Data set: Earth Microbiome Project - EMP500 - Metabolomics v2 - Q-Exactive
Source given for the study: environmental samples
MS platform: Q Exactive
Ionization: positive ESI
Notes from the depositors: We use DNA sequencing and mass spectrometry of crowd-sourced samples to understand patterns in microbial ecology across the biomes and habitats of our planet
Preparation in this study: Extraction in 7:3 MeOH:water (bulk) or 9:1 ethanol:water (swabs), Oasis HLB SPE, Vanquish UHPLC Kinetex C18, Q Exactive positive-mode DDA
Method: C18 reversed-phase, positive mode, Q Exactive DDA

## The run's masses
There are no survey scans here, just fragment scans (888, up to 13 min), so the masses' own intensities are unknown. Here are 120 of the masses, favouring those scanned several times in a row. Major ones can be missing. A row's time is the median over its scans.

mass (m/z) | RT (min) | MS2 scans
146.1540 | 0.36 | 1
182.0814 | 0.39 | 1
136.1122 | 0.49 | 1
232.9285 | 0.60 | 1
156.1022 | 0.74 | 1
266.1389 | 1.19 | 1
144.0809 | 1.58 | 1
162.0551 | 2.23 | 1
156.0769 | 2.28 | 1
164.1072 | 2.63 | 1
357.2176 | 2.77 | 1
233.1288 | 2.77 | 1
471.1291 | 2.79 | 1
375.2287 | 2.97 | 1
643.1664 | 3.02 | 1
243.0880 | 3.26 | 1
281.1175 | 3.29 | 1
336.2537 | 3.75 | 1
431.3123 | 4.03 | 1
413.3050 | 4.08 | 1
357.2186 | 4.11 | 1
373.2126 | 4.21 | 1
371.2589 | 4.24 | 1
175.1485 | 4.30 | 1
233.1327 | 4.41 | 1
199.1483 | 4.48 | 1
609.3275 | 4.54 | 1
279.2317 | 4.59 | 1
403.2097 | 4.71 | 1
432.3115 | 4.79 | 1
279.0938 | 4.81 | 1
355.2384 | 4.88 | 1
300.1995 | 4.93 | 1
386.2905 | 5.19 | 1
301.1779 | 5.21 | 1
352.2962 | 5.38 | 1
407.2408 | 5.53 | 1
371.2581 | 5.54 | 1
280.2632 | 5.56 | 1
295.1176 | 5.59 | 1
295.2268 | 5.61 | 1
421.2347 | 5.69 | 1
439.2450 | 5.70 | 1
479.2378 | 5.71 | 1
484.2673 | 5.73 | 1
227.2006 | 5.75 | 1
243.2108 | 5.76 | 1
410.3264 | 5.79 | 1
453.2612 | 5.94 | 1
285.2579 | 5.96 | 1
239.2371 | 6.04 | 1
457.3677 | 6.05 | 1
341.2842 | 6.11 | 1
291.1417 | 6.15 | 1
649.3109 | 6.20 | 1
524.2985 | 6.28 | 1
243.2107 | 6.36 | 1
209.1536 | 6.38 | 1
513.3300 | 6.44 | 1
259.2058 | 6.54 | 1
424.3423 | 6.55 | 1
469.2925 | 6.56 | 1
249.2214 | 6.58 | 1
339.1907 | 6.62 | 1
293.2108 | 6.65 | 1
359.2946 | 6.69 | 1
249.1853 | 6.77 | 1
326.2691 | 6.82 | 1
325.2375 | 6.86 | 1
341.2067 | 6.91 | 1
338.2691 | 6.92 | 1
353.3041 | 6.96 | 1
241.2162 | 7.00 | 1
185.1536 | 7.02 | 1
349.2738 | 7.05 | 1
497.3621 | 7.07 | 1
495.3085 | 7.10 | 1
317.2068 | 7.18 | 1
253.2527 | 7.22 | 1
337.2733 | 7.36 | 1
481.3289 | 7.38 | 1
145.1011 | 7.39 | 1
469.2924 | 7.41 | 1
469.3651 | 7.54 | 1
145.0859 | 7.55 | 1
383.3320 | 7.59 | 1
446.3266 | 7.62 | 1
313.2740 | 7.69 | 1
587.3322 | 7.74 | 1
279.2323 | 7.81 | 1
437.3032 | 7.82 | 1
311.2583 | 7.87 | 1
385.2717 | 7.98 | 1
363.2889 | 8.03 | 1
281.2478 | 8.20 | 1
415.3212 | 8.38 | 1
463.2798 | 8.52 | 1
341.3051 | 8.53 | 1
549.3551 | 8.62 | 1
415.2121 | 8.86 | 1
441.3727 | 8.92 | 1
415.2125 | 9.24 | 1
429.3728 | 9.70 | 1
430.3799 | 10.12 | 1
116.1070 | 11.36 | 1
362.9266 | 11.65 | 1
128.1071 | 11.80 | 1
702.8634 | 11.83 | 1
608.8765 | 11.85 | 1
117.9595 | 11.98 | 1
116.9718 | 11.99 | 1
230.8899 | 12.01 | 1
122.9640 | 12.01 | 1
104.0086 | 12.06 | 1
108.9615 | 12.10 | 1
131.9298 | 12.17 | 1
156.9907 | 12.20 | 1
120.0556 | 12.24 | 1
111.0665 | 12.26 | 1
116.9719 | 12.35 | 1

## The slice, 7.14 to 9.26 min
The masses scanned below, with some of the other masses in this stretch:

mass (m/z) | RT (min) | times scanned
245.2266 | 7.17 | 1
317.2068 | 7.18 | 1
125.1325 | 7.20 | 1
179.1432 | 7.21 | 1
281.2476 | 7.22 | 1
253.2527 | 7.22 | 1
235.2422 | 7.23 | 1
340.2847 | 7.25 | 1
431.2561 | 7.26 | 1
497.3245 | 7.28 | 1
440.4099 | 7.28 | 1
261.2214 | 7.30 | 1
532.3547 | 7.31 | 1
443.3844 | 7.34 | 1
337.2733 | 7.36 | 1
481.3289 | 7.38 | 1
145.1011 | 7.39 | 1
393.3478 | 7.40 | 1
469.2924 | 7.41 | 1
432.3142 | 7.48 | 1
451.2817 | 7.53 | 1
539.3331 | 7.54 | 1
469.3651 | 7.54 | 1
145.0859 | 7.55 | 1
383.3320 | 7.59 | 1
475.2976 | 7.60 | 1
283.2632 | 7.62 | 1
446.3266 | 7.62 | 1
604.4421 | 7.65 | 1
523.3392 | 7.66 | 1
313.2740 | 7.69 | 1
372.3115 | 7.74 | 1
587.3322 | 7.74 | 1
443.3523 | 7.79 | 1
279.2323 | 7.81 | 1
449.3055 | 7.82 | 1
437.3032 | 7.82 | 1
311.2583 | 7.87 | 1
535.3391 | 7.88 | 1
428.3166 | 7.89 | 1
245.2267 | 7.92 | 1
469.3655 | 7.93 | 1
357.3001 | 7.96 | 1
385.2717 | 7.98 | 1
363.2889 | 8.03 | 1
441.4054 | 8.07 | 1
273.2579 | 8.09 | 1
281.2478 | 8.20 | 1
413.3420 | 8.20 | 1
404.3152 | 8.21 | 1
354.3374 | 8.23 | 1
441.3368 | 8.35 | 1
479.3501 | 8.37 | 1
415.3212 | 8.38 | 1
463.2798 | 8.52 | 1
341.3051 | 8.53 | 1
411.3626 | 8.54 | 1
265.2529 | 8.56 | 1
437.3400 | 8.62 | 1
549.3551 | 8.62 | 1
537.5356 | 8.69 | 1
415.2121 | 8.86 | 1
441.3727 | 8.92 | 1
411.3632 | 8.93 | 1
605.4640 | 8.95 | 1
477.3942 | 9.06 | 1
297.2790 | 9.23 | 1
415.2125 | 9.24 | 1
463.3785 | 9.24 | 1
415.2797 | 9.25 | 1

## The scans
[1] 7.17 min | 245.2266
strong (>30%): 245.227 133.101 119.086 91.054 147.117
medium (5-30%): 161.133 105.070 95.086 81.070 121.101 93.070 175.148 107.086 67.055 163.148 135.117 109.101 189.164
The ion is C18H29+. Confidence 1.00.
Annotated peaks: 245.227: C18H29+ (precursor); 189.164: C14H21+ (loss of C4H8); 175.148: C13H19+ (loss of C5H10); 163.148: C12H19+ (loss of C6H10); 161.133: C12H17+ (loss of C6H12); 147.117: C11H15+ (loss of C7H14); 135.117: C10H15+; 133.101: C10H13+; 121.101: C9H13+; 119.086: C9H11+; 109.101: C8H13+; 107.086: C8H11+; 105.070: C8H9+; 95.086: C7H11+; 93.070: C7H9+; 91.054: C7H7+; 81.070: C6H9+; 67.055: C5H7+

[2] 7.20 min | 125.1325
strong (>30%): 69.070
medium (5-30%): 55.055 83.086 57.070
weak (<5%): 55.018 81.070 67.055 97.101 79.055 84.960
The ion is C9H17+. Confidence 1.00.
Annotated peaks: 83.086: C6H11+ (loss of C3H6); 69.070: C5H9+ (loss of C4H8); 57.070: C4H9+ (loss of C5H8); 55.055: C4H7+ (loss of C5H10)

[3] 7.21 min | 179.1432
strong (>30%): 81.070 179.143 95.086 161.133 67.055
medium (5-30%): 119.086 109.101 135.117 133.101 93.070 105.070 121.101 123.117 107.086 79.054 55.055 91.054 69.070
The ion is C12H19O+. Confidence 1.00.
Annotated peaks: 179.143: C12H19O+ (precursor); 161.133: C12H17+ (loss of H2O); 135.117: C10H15+ (loss of C2H4O); 133.101: C10H13+ (loss of C2H6O); 123.117: C9H15+ (loss of C3H4O); 121.101: C9H13+ (loss of C3H6O); 119.086: C9H11+ (loss of C3H8O); 109.101: C8H13+ (loss of C4H6O); 107.086: C8H11+ (loss of C4H8O); 105.070: C8H9+ (loss of C4H10O); 95.086: C7H11+ (loss of C5H8O); 93.070: C7H9+ (loss of C5H10O); 91.054: C7H7+ (loss of C5H12O); 81.070: C6H9+ (loss of C6H10O); 79.054: C6H7+; 69.070: C5H9+; 67.055: C5H7+; 55.055: C4H7+

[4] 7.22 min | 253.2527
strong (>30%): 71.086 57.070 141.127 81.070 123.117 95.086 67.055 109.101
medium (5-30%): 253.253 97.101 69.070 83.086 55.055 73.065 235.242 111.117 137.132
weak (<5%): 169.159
The ion is C17H33O+. Confidence 1.00. Likely class: Fatty Acyls.
Annotated peaks: 253.253: C17H33O+ (precursor); 235.242: C17H31+ (loss of H2O); 169.159: C11H21O+ (loss of C6H12); 141.127: C9H17O+; 137.132: C10H17+; 123.117: C9H15+; 111.117: C8H15+; 109.101: C8H13+; 97.101: C7H13+; 95.086: C7H11+; 83.086: C6H11+; 81.070: C6H9+; 73.065: C4H9O+; 71.086: C5H11+; 69.070: C5H9+; 67.055: C5H7+; 57.070: C4H9+; 55.055: C4H7+

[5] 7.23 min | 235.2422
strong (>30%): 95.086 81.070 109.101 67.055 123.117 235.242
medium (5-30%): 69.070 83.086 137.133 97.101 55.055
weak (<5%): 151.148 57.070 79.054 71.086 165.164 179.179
The ion is C17H31+. Confidence 1.00.
Ranked candidates: heptadeca-8,10-dien-7-ol, CCCCCCC=CC=CC(O)CCCCCC as [M+H-H2O]+ (0.10); heptadeca-9,11-dien-8-ol, CCCCCC=CC=CC(O)CCCCCCC as [M+H-H2O]+ (0.10); heptadeca-7,9-dien-6-ol, CCCCCCCC=CC=CC(O)CCCCC as [M+H-H2O]+ (0.10); 3Z,6Z,9Z-Heptadecatriene, CCC=CCC=CCC=CCCCCCCC as [M+H]+ (0.08); none of these (0.62)
Annotated peaks: 235.242: C17H31+ (precursor); 137.133: C10H17+ (loss of C7H14); 123.117: C9H15+; 109.101: C8H13+; 97.101: C7H13+; 95.086: C7H11+; 83.086: C6H11+; 81.070: C6H9+; 69.070: C5H9+; 67.055: C5H7+; 55.055: C4H7+

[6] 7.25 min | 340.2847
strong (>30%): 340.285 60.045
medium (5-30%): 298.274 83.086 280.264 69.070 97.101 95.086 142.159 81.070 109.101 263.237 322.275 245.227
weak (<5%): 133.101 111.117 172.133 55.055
The ion is C20H38NO3+. Confidence 1.00.
Annotated peaks: 340.285: C20H38NO3+ (precursor); 322.275: C20H36NO2+ (loss of H2O); 298.274: C18H36NO2+ (loss of C2H2O); 280.264: C18H34NO+ (loss of C2H4O2); 263.237: C18H31O+ (loss of C2H7NO2); 245.227: C18H29+; 172.133: C9H18NO2+; 142.159: C9H20N+; 133.101: C10H13+; 111.117: C8H15+; 109.101: C8H13+; 97.101: C7H13+; 95.086: C7H11+; 83.086: C6H11+; 81.070: C6H9+; 69.070: C5H9+; 60.045: C2H6NO+; 55.055: C4H7+

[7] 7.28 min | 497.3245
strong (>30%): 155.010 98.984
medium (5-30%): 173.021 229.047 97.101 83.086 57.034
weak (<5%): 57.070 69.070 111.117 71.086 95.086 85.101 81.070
[M+H]+ of LPG O-18:1, C24H49O8P. Confidence 0.95.
Annotated peaks: 229.047: C6H14O7P+; 173.021: C3H10O6P+; 155.010: C3H8O5P+; 111.117: C8H15+; 98.984: H4O4P+; 97.101: C7H13+; 83.086: C6H11+; 69.070: C5H9+; 57.070: C4H9+; 57.034: C3H5O+

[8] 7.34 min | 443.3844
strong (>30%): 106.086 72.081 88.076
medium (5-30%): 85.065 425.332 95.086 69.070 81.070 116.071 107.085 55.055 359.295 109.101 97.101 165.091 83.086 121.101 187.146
Tentative formulas, best first: C25H51N2O4+, score 0.68. The first would be C25H50N2O4 as [M+H]+. Under C25H51N2O4+: fragment formulas: 165.091 C10H13O2+, 121.101 C9H13+, 116.071 C5H10NO2+, 109.101 C8H13+, 107.085 C8H11+, 106.086 C4H12NO2+, 97.101 C7H13+, 95.086 C7H11+, 88.076 C4H10NO+, 85.065 C5H9O+, 83.086 C6H11+, 81.070 C6H9+, 72.081 C4H10N+, 69.070 C5H9+, 55.055 C4H7+.

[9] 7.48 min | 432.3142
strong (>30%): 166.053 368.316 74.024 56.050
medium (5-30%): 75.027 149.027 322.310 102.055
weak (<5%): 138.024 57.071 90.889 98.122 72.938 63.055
Likely formula C23H45NO4S ([M+H]+, ion C23H46NO4S+). Confidence 0.99. Likely class: Carboxylic acids and derivatives.
Ranked candidates for C23H45NO4S [M+H]+: 4-methylsulfinyl-2-(octadecanoylamino)butanoic acid, CCCCCCCCCCCCCCCCCC(=O)NC(CCS(C)=O)C(=O)O (in silico) (0.17); none of these (0.83)
Annotated peaks: 368.316: C22H42NO3+ (loss of CH4OS); 322.310: C21H40NO+; 166.053: C5H12NO3S+; 149.027: C5H9O3S+; 102.055: C4H8NO2+; 75.027: C3H7S+; 74.024: C2H4NO2+; 56.050: C3H6N+

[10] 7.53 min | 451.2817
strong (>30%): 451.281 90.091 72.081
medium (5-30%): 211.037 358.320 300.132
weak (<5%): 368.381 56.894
Best ion formula, uncertain: C27H40NaO4+. Another ion of the same compound would help confirm this.

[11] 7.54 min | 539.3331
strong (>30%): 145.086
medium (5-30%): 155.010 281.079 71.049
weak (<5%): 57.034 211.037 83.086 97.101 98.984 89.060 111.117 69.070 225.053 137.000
Best ion formula, uncertain: C26H52O9P+.
Annotated peaks: 281.079: C10H18O7P+; 211.037: C6H12O6P+; 155.010: C3H8O5P+; 145.086: C7H13O3+; 71.049: C4H7O+; 57.034: C3H5O+

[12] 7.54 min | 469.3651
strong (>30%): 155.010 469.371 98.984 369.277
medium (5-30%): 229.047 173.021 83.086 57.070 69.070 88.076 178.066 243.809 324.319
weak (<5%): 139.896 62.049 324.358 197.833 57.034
Small ions: 88.076 C4H10NO+, 83.086 C6H11+, 69.070 C5H9+, 57.070 C4H9+.

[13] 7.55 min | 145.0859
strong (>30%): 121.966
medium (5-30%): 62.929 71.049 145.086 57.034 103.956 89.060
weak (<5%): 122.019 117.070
The ion is C7H13O3+. Possibly formed in the source. Some main peaks are unassigned, so the spectrum may be mixed.

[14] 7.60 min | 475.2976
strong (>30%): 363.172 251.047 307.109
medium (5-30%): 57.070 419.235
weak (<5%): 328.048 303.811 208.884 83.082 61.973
Tentatively bis(2,4-ditert-butylphenyl) hydrogen phosphate, CC(C)(C)c1ccc(OP(=O)(O)Oc2ccc(C(C)(C)C)cc2C(C)(C)C)c(C(C)(C)C)c1 (C28H43O4P, [M+H]+). Confidence 0.58. Likely class: Organic phosphoric acids and derivatives.
Ranked candidates for C28H43O4P [M+H]+: bis(2,4-ditert-butylphenyl) hydrogen phosphate, CC(C)(C)c1ccc(OP(=O)(O)Oc2ccc(C(C)(C)C)cc2C(C)(C)C)c(C(C)(C)C)c1 (0.58); none of these (0.42)
Annotated peaks: 419.235: C24H36O4P+ (loss of C4H8); 363.172: C20H28O4P+; 307.109: C16H20O4P+; 251.047: C12H12O4P+; 57.070: C4H9+

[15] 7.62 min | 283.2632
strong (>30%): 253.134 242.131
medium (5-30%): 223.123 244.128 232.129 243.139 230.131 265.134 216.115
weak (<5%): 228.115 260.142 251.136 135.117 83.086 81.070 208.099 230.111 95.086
The ion is C18H35O2+. A better scan would help confirm this. Some main peaks are unassigned, so the spectrum may be mixed.

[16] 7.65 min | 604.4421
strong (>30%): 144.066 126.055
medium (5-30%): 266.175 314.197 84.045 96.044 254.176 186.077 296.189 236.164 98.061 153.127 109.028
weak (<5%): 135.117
Best ion formula, uncertain: C32H62NO9+. Confidence 0.71.
Annotated peaks: 314.197: C16H28NO5+; 266.175: C15H24NO3+; 254.176: C14H24NO3+; 186.077: C8H12NO4+; 153.127: C10H17O+; 144.066: C6H10NO3+; 135.117: C10H15+; 126.055: C6H8NO2+; 109.028: C6H5O2+; 98.061: C5H8NO+; 96.044: C5H6NO+; 84.045: C4H6NO+

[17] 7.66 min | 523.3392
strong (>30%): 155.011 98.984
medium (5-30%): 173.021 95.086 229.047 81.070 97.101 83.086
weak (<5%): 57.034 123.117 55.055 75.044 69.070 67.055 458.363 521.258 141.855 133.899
Likely formula C26H51O8P ([M+H]+, ion C26H52O8P+). Confidence 0.74. Likely class: Glycerophospholipids.
Annotated peaks: 229.047: C6H14O7P+; 173.021: C3H10O6P+; 155.011: C3H8O5P+; 123.117: C9H15+; 98.984: H4O4P+; 97.101: C7H13+; 95.086: C7H11+; 83.086: C6H11+; 81.070: C6H9+; 75.044: C3H7O2+; 57.034: C3H5O+; 55.055: C4H7+

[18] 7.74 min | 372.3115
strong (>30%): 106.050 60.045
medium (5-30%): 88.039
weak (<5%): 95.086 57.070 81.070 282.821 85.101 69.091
The ion is C21H42NO4+. Confidence 1.00. Likely class: Carboxylic acids and derivatives.
Annotated peaks: 106.050: C3H8NO3+; 95.086: C7H11+; 88.039: C3H6NO2+; 60.045: C2H6NO+; 57.070: C4H9+

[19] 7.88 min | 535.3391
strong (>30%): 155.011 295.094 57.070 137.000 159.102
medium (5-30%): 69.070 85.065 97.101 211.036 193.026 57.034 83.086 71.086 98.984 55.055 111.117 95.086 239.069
The ion is C32H48NaO5+. Another ion of the same compound would help confirm this. Confidence 0.91.
Annotated peaks: 295.094: C16H16NaO4+; 211.036: C11H8NaO3+; 193.026: C11H6NaO2+; 159.102: C8H15O3+; 111.117: C8H15+; 97.101: C7H13+; 95.086: C7H11+; 85.065: C5H9O+; 83.086: C6H11+; 71.086: C5H11+; 69.070: C5H9+; 57.070: C4H9+; 57.034: C3H5O+; 55.055: C4H7+

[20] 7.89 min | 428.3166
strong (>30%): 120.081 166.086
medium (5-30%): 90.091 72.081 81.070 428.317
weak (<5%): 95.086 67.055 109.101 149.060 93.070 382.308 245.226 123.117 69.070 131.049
Likely formula C27H41NO3 ([M+H]+, ion C27H42NO3+). Confidence 0.95. Likely class: Carboxylic acids and derivatives.
Annotated peaks: 428.317: C27H42NO3+ (precursor); 166.086: C9H12NO2+; 120.081: C8H10N+; 95.086: C7H11+; 90.091: C4H12NO+; 81.070: C6H9+; 72.081: C4H10N+

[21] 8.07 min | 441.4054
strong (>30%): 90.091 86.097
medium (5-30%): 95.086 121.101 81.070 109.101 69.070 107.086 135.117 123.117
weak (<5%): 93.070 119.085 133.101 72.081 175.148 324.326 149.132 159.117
Best ion formula, uncertain: C26H53N2O3+. Confidence 0.80.
Annotated peaks: 175.148: C13H19+; 135.117: C10H15+; 133.101: C10H13+; 123.117: C9H15+; 121.101: C9H13+; 119.085: C9H11+; 109.101: C8H13+; 107.086: C8H11+; 95.086: C7H11+; 93.070: C7H9+; 90.091: C4H12NO+; 86.097: C5H12N+; 81.070: C6H9+; 72.081: C4H10N+; 69.070: C5H9+

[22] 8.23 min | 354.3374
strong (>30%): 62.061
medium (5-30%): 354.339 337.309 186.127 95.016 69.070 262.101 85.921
Lipid: NAE 20:1 (C22H43NO2, [M+H]+).
Annotated peaks: 354.339: C22H44NO2+ (precursor); 69.070: C5H9+; 62.061: C2H8NO+

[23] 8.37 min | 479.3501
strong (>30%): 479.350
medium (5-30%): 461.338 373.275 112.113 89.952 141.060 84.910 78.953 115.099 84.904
Best ion formula, uncertain: C30H48NaO3+.

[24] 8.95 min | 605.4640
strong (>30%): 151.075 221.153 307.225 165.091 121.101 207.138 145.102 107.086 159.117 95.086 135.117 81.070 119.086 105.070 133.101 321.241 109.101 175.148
Small ions: 165.091 C10H13O2+, 159.117 C12H15+, 145.102 C11H13+, 135.117 C10H15+, 133.101 C10H13+, 121.101 C9H13+, 119.086 C9H11+, 109.101 C8H13+, 107.086 C8H11+, 105.070 C8H9+, 95.086 C7H11+, 81.070 C6H9+. Tentative formulas, best first: C34H61N4O5+, score 0.31.

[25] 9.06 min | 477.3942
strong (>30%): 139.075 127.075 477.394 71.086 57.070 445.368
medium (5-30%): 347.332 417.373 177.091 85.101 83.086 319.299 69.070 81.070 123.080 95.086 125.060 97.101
The ion is C30H53O4+. Confidence 0.98.
Annotated peaks: 477.394: C30H53O4+ (precursor); 445.368: C29H49O3+ (loss of CH4O); 417.373: C28H49O2+ (loss of C2H4O2); 347.332: C24H43O+; 319.299: C22H39O+; 177.091: C11H13O2+; 139.075: C8H11O2+; 127.075: C7H11O2+; 125.060: C7H9O2+; 123.080: C8H11O+; 97.101: C7H13+; 95.086: C7H11+; 85.101: C6H13+; 83.086: C6H11+; 81.070: C6H9+; 71.086: C5H11+; 69.070: C5H9+; 57.070: C4H9+

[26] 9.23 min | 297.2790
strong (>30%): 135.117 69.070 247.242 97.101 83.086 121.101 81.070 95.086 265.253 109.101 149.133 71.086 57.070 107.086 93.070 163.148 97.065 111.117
Tentatively the lipid FA 18:1 methyl ester (C19H36O2, [M+H]+). Confidence 0.65.
Annotated peaks: 265.253: C18H33O+ (loss of CH4O); 247.242: C18H31+; 163.148: C12H19+; 149.133: C11H17+; 135.117: C10H15+; 121.101: C9H13+; 111.117: C8H15+; 109.101: C8H13+; 107.086: C8H11+; 97.101: C7H13+; 97.065: C6H9O+; 95.086: C7H11+; 93.070: C7H9+; 83.086: C6H11+; 81.070: C6H9+; 71.086: C5H11+; 69.070: C5H9+; 57.070: C4H9+

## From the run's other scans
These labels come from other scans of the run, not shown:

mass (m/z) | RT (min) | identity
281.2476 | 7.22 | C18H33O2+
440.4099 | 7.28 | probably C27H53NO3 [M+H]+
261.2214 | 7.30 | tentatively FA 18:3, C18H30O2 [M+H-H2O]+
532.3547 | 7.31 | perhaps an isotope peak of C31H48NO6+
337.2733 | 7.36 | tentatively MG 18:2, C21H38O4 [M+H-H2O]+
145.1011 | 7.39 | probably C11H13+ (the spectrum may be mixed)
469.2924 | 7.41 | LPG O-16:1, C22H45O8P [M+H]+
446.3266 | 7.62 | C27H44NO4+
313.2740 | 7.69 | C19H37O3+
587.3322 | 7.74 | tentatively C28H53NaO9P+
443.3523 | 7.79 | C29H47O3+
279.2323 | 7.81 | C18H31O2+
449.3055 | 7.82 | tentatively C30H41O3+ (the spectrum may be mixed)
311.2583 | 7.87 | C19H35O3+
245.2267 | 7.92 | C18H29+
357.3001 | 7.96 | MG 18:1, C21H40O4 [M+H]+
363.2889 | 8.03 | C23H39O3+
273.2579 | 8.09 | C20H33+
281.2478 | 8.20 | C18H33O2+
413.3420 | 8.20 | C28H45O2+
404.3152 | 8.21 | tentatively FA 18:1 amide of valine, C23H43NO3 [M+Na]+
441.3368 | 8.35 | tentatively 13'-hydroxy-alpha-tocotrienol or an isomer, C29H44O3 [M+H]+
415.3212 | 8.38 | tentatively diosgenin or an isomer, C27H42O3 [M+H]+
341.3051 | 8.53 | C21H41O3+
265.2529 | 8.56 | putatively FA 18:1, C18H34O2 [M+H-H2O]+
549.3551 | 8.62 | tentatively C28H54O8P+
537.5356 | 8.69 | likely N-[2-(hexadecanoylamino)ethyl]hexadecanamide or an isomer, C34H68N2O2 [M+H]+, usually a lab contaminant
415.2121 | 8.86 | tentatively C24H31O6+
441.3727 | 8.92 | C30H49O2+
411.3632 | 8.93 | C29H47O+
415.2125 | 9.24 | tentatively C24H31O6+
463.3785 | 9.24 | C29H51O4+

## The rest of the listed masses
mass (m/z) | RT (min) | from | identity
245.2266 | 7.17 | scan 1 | C18H29+
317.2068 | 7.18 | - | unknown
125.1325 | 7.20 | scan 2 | C9H17+
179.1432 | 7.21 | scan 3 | C12H19O+
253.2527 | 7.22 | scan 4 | C17H33O+
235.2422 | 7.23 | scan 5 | C17H31+
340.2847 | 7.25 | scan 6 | C20H38NO3+
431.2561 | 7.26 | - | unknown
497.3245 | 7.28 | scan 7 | LPG O-18:1, C24H49O8P [M+H]+
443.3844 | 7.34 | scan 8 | unknown
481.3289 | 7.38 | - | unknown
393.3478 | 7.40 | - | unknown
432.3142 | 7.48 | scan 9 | probably C23H45NO4S [M+H]+
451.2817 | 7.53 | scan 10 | tentatively C27H40NaO4+
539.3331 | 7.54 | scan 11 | tentatively C26H52O9P+
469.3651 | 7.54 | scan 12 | unknown
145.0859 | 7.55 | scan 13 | probably C7H13O3+ (the spectrum may be mixed)
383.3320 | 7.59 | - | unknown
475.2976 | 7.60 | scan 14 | tentatively bis(2,4-ditert-butylphenyl) hydrogen phosphate, C28H43O4P [M+H]+, usually a lab contaminant
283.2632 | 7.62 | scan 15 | probably C18H35O2+ (the spectrum may be mixed)
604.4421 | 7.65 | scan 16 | tentatively C32H62NO9+
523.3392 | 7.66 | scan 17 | probably C26H51O8P [M+H]+
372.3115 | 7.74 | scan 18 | C21H42NO4+
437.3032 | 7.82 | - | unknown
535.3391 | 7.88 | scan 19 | probably C32H48NaO5+
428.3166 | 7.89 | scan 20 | probably C27H41NO3 [M+H]+
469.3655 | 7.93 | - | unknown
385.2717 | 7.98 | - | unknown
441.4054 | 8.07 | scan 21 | tentatively C26H53N2O3+
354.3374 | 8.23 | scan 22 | NAE 20:1, C22H43NO2 [M+H]+
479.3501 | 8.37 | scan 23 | tentatively C30H48NaO3+
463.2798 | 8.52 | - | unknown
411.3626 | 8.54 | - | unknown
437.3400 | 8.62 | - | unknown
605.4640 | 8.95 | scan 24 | unknown
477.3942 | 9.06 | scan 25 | C30H53O4+
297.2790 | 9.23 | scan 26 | tentatively FA 18:1 methyl ester, C19H36O2 [M+H]+
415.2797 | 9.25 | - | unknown